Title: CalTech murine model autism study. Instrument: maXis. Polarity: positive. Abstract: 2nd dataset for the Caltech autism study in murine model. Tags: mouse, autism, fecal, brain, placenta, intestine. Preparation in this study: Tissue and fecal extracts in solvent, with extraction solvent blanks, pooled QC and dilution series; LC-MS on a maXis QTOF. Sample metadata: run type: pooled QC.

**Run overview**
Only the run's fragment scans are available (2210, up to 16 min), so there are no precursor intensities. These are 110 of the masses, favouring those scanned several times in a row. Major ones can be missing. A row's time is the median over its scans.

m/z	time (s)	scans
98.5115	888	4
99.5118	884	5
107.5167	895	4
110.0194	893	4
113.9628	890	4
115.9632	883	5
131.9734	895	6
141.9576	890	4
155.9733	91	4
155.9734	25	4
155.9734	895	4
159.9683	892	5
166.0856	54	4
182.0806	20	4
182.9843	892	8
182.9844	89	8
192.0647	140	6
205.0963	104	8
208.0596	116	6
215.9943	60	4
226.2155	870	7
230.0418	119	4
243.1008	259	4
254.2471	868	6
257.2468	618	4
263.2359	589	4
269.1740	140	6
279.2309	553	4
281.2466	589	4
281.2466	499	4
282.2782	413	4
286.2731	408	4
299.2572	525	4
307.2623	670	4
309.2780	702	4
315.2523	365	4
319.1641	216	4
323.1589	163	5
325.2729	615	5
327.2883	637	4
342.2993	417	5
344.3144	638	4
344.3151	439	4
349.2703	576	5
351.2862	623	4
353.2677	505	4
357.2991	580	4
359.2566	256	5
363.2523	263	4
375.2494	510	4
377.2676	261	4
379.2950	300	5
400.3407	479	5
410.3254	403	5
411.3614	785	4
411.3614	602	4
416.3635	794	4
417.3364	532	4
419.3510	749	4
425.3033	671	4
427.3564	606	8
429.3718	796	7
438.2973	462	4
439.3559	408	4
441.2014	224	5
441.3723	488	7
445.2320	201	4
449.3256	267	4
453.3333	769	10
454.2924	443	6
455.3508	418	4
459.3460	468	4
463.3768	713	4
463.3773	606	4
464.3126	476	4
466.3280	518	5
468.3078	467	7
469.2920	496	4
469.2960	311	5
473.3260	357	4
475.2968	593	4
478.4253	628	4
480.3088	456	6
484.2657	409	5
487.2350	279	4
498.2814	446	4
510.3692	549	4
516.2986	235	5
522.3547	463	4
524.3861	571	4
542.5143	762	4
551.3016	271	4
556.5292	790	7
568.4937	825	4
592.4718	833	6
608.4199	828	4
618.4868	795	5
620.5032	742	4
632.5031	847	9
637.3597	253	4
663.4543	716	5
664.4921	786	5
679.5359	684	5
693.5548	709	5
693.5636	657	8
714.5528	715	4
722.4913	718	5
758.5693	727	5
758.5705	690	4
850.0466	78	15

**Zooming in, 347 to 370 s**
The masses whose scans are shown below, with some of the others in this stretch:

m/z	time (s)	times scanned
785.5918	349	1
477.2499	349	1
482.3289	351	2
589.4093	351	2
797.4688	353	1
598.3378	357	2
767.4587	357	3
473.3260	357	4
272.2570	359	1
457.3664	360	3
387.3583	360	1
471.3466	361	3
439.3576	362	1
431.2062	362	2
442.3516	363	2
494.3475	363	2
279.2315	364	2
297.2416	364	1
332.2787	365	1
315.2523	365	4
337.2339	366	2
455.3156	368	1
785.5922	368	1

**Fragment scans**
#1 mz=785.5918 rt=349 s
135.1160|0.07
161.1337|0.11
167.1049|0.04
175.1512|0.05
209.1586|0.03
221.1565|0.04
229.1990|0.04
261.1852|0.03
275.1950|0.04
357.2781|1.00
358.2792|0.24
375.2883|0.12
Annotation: Composition C48H81O8+; not identified further. Likely class: Steroids and steroid derivatives.
Peak assignments: 375.2883 C24H39O3+; 357.2781 C24H37O2+; 135.1160 C10H15+

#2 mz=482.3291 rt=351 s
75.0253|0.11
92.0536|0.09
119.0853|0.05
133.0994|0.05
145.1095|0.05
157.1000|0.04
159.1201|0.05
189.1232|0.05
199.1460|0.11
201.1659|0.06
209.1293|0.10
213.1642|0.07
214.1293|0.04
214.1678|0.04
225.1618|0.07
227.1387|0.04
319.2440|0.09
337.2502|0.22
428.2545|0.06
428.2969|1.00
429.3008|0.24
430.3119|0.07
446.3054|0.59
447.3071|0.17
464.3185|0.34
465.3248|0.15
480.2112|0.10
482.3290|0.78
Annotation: [M+H]+ of C27H47NO4S; a weak lead is CSCCNC(=O)CCC(C)C1CCC2C3C(O)CC4CC(O)CCC4(C)C3CC(O)C12C or something close to it. Likely class: Steroids and steroid derivatives.
Peak assignments: 482.3290 C27H48NO4S+ (precursor); 464.3185 C27H46NO3S+ loss of H2O; 446.3054 C27H44NO2S+ loss of 2 H2O; 428.2969 C27H42NOS+ loss of 3 H2O; 337.2502 C24H33O+; 319.2440 C21H35S+; 225.1618 C17H21+; 201.1659 C12H25S+; 159.1201 C9H19S+; 157.1000 C12H13+; 119.0853 C9H11+; 75.0253 C3H7S+
Possible structures for C27H47NO4S [M+H]+ (probability): CSCCNC(=O)CCC(C)C1CCC2C3C(O)CC4CC(O)CCC4(C)C3CC(O)C12C: 0.41; CSCCNC(=O)CCC(C)C1CCC2C3C(O)C(O)C4CC(O)CCC4(C)C3CCC12C: 0.12; something else: 0.47

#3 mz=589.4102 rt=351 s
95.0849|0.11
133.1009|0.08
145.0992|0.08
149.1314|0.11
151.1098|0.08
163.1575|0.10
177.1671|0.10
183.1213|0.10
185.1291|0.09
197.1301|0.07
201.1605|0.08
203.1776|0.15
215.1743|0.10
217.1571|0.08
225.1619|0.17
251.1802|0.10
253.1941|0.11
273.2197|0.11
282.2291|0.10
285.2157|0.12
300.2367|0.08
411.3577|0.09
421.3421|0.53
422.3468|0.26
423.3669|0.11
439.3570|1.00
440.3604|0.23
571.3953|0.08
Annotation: Tentative composition C35H57O7+. This scan alone may not settle the call.
Peak assignments: 571.3953 C35H55O6+ loss of H2O; 439.3570 C30H47O2+; 273.2197 C19H29O+; 253.1941 C19H25+; 225.1619 C17H21+; 217.1571 C15H21O+; 203.1776 C15H23+; 149.1314 C11H17+; 133.1009 C10H13+; 95.0849 C7H11+

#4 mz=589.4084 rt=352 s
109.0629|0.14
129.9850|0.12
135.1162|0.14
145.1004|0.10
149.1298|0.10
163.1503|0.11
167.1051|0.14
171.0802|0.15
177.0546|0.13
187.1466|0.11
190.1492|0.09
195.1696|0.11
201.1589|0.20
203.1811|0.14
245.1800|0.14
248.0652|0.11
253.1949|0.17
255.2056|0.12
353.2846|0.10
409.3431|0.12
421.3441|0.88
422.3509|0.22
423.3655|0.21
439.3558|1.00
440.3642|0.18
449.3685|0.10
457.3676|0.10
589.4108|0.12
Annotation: Composition C35H57O7+; not identified further.
Peak assignments: 589.4108 C35H57O7+ (precursor); 457.3676 C30H49O3+; 440.3642 C30H48O2+•; 439.3558 C30H47O2+; 422.3509 C30H46O+•; 421.3441 C30H45O+; 409.3431 C29H45O+; 253.1949 C19H25+; 187.1466 C14H19+; 177.0546 C10H9O3+; 171.0802 C12H11O+; 167.1051 C10H15O2+; 145.1004 C11H13+; 135.1162 C10H15+

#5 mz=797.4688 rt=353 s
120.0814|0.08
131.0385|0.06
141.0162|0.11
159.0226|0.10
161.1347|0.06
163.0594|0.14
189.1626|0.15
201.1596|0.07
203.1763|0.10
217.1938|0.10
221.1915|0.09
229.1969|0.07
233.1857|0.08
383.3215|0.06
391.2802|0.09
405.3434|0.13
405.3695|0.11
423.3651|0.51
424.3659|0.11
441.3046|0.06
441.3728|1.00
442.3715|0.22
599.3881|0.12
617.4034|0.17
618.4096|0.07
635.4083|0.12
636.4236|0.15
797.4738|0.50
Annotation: [M+H]+ of C42H68O14; a weak lead is Soyasaponin III, CC1(C)CC(O)C2(C)CCC3(C)C(=CCC4C5(C)CCC(OC6OC(C(=O)O)C(O)C(O)C6OC6OC(CO)C(O)C(O)C6O)C(C)(CO)C5CCC43C)C2C1 or something close to it. This scan alone may not settle the call.
Peak assignments: 797.4738 C42H69O14+ (precursor); 636.4236 C36H60O9+•; 617.4034 C36H57O8+; 441.3728 C30H49O2+; 441.3046 C21H45O9+; 405.3695 C27H49O2+; 217.1938 C16H25+; 189.1626 C14H21+; 163.0594 C6H11O5+

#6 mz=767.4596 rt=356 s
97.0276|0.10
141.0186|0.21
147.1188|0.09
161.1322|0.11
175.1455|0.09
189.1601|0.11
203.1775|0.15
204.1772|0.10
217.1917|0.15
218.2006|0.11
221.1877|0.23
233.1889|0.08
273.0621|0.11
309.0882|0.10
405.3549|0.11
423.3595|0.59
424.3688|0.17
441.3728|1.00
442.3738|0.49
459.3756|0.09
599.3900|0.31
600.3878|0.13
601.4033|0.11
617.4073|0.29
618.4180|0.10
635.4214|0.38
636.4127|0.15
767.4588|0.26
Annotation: Tentative composition C41H67O13+. This spectrum alone may not be enough to confirm it.
Peak assignments: 767.4588 C41H67O13+ (precursor); 617.4073 C29H61O13+; 599.3900 C36H55O7+; 441.3728 C30H49O2+; 424.3688 C30H48O+•; 423.3595 C30H47O+; 405.3549 C23H49O5+; 309.0882 C22H13O2+; 233.1889 C16H25O+; 203.1775 C15H23+; 161.1322 C12H17+; 141.0186 C6H5O4+; 97.0276 C5H5O2+

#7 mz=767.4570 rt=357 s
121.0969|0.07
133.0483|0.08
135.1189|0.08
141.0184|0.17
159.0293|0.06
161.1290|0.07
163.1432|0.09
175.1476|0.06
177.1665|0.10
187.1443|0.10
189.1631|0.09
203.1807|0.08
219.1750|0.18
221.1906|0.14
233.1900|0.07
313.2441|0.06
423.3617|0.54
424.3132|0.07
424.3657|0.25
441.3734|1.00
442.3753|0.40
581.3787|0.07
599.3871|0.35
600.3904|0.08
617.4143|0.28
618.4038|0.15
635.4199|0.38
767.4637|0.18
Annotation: Low-mass fragments fit 163.1432 C7H19N2O2+, 141.0184 C6H5O4+, 121.0969 C4H13N2O2+.

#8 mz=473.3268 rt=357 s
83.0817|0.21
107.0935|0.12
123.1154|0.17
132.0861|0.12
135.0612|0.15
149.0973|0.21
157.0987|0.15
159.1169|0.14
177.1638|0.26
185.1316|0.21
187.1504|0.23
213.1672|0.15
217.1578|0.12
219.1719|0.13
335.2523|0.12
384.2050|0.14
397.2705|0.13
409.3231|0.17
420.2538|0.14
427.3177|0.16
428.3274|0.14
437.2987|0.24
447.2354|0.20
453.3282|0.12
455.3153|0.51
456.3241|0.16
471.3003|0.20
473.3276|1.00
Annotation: Losses from the precursor: H2O to 455.3153. Low-mass fragments fit 159.1169 C12H15+.

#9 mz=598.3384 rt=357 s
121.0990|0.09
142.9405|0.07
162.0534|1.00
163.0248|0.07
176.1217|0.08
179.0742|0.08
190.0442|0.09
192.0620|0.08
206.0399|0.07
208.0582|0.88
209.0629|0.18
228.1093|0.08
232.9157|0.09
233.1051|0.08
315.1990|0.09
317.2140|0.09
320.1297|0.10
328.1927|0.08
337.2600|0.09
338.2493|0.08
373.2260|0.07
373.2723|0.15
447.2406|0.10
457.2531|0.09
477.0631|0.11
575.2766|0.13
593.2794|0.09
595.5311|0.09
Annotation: Tentative composition C34H48NO8+. This scan alone may not settle the call.

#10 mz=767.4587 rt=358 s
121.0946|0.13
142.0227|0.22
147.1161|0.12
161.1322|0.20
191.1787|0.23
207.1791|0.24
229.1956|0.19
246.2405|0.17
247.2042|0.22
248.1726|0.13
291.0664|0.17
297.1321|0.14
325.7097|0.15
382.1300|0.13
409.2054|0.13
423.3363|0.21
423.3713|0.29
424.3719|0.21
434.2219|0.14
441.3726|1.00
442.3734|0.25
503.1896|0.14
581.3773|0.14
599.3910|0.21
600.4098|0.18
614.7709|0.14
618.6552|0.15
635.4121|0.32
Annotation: Tentative composition C41H67O13+. This scan alone may not settle the call.

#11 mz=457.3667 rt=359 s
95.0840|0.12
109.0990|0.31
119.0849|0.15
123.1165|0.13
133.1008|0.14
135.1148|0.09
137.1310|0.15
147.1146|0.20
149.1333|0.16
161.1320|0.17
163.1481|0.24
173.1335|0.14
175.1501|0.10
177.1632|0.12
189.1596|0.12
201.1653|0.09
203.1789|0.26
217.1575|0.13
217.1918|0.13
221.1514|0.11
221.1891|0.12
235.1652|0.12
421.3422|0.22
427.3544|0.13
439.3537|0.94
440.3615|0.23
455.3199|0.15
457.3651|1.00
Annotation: Likely formula C30H48O3 ([M+H]+, ion C30H49O3+).
Peak assignments: 457.3651 C30H49O3+ (precursor); 440.3615 C30H48O2+•; 439.3537 C30H47O2+ loss of H2O; 427.3544 C29H47O2+ loss of CH2O; 221.1891 C15H25O+; 217.1575 C15H21O+; 203.1789 C15H23+; 177.1632 C13H21+; 163.1481 C12H19+; 161.1320 C12H17+; 137.1310 C10H17+; 133.1008 C10H13+; 123.1165 C9H15+; 119.0849 C9H11+

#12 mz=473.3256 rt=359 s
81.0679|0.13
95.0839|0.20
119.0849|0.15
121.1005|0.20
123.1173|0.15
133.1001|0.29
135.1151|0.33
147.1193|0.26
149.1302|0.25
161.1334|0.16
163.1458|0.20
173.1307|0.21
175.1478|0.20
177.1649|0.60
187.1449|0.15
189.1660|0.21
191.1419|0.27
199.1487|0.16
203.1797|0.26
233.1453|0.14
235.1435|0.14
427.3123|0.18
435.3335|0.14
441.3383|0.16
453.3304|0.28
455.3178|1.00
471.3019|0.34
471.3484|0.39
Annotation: Tentative composition C29H45O5+. This scan alone may not settle the call.

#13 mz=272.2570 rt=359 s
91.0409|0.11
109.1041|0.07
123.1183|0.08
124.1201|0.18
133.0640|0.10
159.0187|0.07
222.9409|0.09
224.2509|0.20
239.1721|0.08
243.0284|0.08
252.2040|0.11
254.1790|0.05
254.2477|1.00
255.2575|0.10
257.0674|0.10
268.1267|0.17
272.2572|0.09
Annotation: Tentative composition C16H34NO2+.
Peak assignments: 272.2572 C16H34NO2+ (precursor); 254.2477 C16H32NO+ loss of H2O
Possible structures for C16H33NO2 [M+H]+ (probability): 3-dehydrohexadecasphinganine, CCCCCCCCCCCCCC(=O)C(N)CO: 0.13; something else: 0.87

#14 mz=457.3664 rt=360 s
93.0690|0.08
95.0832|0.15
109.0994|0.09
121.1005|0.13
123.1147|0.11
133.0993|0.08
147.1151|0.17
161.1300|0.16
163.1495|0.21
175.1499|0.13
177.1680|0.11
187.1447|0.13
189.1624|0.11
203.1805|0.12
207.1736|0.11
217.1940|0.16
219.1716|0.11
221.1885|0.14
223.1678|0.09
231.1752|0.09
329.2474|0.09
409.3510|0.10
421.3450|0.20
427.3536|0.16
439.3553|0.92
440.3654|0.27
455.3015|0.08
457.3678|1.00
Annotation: Composition C30H49O3+; not identified further. This scan alone may not settle the call.
Peak assignments: 457.3678 C30H49O3+ (precursor); 439.3553 C30H47O2+ loss of H2O; 427.3536 C29H47O2+ loss of CH2O; 421.3450 C30H45O+ loss of 2 H2O; 329.2474 C22H33O2+; 223.1678 C14H23O2+; 221.1885 C15H25O+; 217.1940 C16H25+; 207.1736 C14H23O+; 189.1624 C14H21+; 121.1005 C9H13+; 93.0690 C7H9+

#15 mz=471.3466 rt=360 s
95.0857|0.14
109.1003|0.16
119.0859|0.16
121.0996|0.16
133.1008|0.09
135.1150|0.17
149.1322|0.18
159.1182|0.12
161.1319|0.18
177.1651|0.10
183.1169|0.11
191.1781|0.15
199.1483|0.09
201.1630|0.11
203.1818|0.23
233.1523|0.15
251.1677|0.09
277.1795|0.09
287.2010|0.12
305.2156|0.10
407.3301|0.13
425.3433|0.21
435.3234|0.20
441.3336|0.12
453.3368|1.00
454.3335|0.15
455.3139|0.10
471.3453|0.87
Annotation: Composition C30H47O4+; not identified further.

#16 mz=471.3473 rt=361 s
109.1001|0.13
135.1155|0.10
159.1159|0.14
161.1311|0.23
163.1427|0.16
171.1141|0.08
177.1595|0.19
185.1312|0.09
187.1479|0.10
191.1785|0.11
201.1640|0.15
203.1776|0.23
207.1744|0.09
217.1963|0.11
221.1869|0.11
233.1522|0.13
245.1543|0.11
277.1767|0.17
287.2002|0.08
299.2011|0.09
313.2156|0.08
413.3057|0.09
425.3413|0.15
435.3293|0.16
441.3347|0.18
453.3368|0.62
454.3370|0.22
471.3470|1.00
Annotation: Composition C30H47O4+; not identified further. This scan alone may not settle the call.

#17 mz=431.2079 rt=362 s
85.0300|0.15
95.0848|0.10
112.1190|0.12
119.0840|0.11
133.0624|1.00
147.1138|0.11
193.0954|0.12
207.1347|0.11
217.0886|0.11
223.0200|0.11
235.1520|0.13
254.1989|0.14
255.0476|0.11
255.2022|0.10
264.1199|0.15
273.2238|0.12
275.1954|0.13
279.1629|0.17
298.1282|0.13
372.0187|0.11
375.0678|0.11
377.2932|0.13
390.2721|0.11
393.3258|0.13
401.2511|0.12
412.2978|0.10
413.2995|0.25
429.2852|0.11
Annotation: Tentative composition C24H31O7+. This scan alone may not settle the call. Much of the strong signal is not assigned to this ion.

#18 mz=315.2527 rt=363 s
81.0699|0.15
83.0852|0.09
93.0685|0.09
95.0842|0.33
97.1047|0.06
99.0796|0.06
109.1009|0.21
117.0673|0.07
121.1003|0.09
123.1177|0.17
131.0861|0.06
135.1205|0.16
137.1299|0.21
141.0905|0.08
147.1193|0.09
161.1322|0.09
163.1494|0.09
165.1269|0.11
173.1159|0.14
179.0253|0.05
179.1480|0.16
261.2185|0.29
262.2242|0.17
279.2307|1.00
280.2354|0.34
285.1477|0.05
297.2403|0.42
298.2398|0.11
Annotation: Likely formula C18H34O4 ([M+H]+, ion C18H35O4+). This scan alone may not settle the call.
Peak assignments: 297.2403 C18H33O3+ loss of H2O; 279.2307 C18H31O2+ loss of 2 H2O; 173.1159 C9H17O3+; 165.1269 C11H17O+; 161.1322 C12H17+; 141.0905 C8H13O2+; 121.1003 C9H13+; 109.1009 C8H13+; 99.0796 C6H11O+; 95.0842 C7H11+; 83.0852 C6H11+; 81.0699 C6H9+

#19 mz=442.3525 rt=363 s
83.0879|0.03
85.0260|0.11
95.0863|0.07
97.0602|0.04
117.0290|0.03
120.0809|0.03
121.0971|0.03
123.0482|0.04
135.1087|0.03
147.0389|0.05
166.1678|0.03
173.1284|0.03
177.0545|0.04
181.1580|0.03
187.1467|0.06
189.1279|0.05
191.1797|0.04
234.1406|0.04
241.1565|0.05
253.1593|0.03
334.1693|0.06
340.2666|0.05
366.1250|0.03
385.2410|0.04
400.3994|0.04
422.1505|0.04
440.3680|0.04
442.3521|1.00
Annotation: Tentative composition C25H48NO5+. This scan alone may not settle the call.

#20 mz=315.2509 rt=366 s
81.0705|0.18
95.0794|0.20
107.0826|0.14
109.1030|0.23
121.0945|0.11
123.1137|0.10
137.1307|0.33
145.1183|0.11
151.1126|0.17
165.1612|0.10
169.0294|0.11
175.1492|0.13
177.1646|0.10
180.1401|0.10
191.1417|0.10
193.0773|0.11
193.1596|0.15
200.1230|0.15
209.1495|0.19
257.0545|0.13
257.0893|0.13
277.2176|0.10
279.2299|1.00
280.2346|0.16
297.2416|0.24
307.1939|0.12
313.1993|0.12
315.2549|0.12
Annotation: Tentative composition C18H35O4+. Much of the strong signal is not assigned to this ion.

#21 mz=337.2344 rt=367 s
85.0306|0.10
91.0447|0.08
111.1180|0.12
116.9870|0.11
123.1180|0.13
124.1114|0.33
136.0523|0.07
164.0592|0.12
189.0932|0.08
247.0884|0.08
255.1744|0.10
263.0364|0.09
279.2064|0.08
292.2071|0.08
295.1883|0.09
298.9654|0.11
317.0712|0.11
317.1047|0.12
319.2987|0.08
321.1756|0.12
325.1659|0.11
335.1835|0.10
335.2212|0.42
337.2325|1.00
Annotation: Elutes with scan 18, and the two masses fit one molecule, C18H34O4, as [M+H]+ there and [M+Na]+ here. So this ion is probably C18H34NaO4+.

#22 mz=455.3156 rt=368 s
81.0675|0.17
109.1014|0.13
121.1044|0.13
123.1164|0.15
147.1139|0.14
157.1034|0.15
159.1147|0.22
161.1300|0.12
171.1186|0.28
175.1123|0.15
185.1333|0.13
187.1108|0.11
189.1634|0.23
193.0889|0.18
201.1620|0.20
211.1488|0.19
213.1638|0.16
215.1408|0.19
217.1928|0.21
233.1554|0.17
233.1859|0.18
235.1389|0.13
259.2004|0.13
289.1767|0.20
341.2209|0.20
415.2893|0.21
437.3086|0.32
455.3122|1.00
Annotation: Tentative composition C29H43O4+. This scan alone may not settle the call.

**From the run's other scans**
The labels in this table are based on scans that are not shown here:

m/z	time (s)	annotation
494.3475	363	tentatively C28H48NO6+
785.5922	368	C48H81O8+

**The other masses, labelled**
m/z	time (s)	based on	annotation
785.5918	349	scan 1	C48H81O8+
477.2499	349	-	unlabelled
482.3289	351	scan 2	tentatively CSCCNC(=O)CCC(C)C1CCC2C3C(O)CC4CC(O)CCC4(C)C3CC(O)C12C or an isomer, C27H47NO4S [M+H]+
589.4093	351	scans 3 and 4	tentatively C35H57O7+
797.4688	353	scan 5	tentatively Soyasaponin III or an isomer, C42H68O14 [M+H]+
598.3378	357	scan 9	tentatively C34H48NO8+
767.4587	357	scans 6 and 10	tentatively C41H67O13+
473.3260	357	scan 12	tentatively C29H45O5+
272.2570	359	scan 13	tentatively C16H34NO2+
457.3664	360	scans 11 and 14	probably C30H48O3 [M+H]+
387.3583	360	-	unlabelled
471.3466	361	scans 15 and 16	probably C30H47O4+
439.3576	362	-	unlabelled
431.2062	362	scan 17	tentatively C24H31O7+ (the spectrum may be mixed)
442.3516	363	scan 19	tentatively C25H48NO5+
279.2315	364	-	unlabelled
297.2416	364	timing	probably [M+H-H2O]+ of the molecule that gives 315.2523 (C18H34O4)
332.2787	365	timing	probably [M+NH4]+ of the molecule that gives 315.2523 (C18H34O4)
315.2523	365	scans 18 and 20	probably C18H34O4 [M+H]+
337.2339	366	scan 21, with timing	probably [M+Na]+ of the molecule that gives 315.2523 (C18H34O4)
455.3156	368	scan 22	tentatively C29H43O4+

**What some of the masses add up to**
- At 365 s, 4 masses probably come from one molecule, C18H34O4: 315.2523 [M+H]+, 337.2339 [M+Na]+, 332.2787 [M+NH4]+ and 297.2416 [M+H-H2O]+.